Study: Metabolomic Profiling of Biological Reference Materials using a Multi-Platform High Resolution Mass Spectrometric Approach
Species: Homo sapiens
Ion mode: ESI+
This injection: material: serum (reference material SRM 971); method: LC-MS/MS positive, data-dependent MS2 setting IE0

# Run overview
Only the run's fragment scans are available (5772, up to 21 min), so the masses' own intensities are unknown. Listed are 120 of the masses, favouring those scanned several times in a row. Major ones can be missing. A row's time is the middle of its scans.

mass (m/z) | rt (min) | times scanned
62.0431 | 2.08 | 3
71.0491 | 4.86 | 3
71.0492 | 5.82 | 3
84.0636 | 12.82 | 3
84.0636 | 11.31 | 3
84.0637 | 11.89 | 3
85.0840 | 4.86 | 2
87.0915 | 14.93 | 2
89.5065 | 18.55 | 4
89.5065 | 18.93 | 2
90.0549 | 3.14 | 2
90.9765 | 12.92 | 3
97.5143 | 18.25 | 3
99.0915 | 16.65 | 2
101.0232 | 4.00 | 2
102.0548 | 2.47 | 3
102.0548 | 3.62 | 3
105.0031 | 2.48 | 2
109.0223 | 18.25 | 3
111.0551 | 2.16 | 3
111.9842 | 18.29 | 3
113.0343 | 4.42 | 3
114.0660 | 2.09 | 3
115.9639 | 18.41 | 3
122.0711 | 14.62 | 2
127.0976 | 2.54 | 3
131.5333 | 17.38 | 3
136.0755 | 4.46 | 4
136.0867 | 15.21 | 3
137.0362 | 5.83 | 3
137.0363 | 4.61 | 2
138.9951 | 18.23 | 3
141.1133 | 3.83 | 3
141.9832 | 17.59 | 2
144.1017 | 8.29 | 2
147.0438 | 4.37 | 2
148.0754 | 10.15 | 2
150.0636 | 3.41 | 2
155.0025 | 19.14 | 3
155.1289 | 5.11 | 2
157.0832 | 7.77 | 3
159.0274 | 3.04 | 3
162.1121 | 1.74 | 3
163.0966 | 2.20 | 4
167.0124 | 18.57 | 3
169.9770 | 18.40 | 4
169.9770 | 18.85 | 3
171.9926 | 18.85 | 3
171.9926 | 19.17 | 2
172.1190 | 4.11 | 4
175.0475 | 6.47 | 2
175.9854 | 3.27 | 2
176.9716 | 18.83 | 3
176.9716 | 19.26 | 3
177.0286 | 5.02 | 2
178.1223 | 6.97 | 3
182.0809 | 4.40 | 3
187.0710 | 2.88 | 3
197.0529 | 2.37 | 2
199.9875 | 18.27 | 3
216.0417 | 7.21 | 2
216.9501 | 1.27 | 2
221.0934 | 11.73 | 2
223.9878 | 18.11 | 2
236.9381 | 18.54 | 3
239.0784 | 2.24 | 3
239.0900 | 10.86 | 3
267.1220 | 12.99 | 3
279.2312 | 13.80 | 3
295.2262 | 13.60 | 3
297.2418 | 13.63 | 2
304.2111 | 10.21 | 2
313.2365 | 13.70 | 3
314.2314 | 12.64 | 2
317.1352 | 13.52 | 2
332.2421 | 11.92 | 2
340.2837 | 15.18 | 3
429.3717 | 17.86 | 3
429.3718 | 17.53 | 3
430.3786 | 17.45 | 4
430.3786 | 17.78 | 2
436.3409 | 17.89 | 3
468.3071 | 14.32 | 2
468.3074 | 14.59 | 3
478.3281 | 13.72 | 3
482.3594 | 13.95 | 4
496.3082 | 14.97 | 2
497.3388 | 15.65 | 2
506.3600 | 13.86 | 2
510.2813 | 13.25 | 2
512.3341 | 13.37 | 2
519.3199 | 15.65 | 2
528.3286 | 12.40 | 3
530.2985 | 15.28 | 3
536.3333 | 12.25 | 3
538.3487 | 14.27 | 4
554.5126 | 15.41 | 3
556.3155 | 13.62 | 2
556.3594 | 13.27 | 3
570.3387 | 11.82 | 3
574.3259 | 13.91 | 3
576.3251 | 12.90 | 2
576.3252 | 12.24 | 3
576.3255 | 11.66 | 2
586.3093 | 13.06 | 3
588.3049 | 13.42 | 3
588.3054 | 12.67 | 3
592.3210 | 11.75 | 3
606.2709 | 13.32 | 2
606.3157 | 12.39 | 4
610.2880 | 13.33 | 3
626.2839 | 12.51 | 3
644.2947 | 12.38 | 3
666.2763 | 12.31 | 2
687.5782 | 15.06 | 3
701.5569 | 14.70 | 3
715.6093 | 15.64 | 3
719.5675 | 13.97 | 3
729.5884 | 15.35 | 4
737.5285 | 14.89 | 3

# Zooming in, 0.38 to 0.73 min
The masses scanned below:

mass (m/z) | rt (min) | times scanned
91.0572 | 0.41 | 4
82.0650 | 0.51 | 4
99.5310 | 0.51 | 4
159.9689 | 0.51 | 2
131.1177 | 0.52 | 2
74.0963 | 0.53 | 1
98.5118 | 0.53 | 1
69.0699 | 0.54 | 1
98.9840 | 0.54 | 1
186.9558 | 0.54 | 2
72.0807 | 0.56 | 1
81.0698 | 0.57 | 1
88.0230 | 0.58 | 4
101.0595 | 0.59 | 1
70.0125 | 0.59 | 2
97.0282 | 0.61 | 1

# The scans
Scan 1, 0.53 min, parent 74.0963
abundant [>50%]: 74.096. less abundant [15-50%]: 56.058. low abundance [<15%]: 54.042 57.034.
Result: Ion formula C4H12N+; adduct and structure open.

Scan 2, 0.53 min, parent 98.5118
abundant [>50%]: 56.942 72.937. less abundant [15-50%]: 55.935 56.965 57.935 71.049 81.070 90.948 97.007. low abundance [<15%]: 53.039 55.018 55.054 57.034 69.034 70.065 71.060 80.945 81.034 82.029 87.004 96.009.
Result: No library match. No formula scored well.

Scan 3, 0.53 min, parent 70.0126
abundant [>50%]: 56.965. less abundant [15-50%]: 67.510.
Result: Likely inorganic or metal-containing ion. This scan alone may not settle the call. Estimated probability 0.78.

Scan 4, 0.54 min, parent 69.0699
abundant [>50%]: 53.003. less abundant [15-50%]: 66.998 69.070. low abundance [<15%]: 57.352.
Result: Ion formula probably C5H9+. This scan alone may not settle the call.

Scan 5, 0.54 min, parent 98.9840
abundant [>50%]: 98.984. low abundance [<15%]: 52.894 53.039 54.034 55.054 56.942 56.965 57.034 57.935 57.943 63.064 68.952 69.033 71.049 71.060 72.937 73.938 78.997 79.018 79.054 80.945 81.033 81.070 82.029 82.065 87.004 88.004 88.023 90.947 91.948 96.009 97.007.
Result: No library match. No formula scored well.

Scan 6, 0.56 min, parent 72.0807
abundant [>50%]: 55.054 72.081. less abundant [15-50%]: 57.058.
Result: Ion C4H10N+, likely [M+H]+ of C4H9N; structure open. Estimated probability 0.92.
Structure candidates, most likely first: Pyrrolidine, C1CCNC1 as [M+H]+ (25%) | 1-amino-2-methylpropan-2-ol, CC(C)(O)CN as [M+H-H2O]+ (5%) | something else (70%)
Peak assignments: 55.054: C4H7+ (loss of NH3) | 72.081: C4H10N+ (precursor)

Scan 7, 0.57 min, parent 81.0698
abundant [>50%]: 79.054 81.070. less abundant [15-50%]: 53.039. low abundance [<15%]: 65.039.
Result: Ion formula C6H9+; adduct and structure open.

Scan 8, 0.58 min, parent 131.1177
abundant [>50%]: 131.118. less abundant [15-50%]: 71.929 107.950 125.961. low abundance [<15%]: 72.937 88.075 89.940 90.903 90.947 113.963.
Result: Ion formula C6H15N2O+; adduct and structure open.

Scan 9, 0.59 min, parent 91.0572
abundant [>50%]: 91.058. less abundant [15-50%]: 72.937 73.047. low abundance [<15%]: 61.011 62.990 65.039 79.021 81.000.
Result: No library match. No formula scored well. Mass differences fit H2O to 73.047.

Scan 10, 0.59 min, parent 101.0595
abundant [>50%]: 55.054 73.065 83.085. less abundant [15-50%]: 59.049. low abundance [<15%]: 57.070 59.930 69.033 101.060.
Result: Ion C5H9O2+, likely [M+H]+ of C5H8O2; structure open. Estimated probability 0.99.
Structure candidates for C5H8O2 [M+H]+, most likely first: Methyl methacrylate, C=C(C)C(=O)OC (20%) | Tiglic acid, CC=C(C)C(=O)O (5%) | something else (75%)
Peak assignments: 55.054: C4H7+ (loss of CH2O2) | 57.070: C4H9+ (loss of CO2) | 59.049: C3H7O+ (loss of C2H2O) | 69.033: C4H5O+ (loss of CH4O) | 73.065: C4H9O+ (loss of CO) | 101.060: C5H9O2+ (precursor)

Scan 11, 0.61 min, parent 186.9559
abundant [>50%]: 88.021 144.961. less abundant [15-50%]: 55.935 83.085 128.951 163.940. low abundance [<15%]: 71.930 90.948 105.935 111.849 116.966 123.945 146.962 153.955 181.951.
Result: Likely inorganic or metal-containing ion. Estimated probability 0.80.

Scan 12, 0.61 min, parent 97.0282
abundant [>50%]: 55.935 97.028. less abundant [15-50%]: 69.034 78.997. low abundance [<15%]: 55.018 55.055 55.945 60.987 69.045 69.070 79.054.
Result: Ion formula probably C5H5O2+.

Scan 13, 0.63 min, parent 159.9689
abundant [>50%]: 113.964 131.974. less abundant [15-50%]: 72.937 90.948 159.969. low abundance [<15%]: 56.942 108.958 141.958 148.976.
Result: Likely inorganic or metal-containing ion. Estimated probability 0.80.

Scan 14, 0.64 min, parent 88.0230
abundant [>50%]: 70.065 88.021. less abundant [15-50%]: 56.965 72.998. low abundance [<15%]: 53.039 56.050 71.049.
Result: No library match. No formula scored well. By mass alone: 56.050 C3H6N+.

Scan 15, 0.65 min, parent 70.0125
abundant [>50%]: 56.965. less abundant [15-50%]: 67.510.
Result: Likely inorganic or metal-containing ion. This scan alone may not settle the call. Estimated probability 0.78.

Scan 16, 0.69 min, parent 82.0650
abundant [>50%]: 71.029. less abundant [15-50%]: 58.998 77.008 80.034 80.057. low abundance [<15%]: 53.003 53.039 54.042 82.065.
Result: Ion formula C5H8N+; adduct and structure open. This ion alone may not settle the call. Much of the strong signal is not assigned to this ion.

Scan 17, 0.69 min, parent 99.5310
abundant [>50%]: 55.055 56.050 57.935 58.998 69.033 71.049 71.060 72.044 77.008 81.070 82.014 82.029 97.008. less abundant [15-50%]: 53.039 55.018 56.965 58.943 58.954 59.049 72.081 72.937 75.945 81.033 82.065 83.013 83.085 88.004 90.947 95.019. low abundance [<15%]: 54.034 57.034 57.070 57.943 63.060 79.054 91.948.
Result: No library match. No formula scored well.

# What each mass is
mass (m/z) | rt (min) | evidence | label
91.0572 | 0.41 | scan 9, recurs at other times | not assigned (perhaps background, or a peak's tail)
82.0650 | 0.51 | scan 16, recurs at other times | probably C5H8N+ (the spectrum may be mixed) (perhaps background, or a peak's tail)
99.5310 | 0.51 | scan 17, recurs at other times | not assigned (perhaps background, or a peak's tail)
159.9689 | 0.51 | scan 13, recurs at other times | probably an inorganic or metal-containing ion (perhaps background, or a peak's tail)
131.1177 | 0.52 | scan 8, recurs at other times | probably C6H15N2O+ (perhaps background, or a peak's tail)
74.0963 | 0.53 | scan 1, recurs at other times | probably C4H12N+ (perhaps background, or a peak's tail)
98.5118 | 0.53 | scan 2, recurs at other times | not assigned (perhaps background, or a peak's tail)
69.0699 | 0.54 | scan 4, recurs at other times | tentatively C5H9+ (perhaps background, or a peak's tail)
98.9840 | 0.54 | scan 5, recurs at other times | not assigned (perhaps background, or a peak's tail)
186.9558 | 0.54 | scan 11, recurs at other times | probably an inorganic or metal-containing ion (perhaps background, or a peak's tail)
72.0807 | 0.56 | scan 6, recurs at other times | probably C4H9N [M+H]+ (perhaps background, or a peak's tail)
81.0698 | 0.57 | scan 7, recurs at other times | probably C6H9+ (perhaps background, or a peak's tail)
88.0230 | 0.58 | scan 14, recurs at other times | not assigned (perhaps background, or a peak's tail)
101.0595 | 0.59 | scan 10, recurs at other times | probably C5H8O2 [M+H]+ (perhaps background, or a peak's tail)
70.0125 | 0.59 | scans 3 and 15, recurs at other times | probably an inorganic or metal-containing ion (perhaps background, or a peak's tail)
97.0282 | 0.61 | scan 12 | tentatively C5H5O2+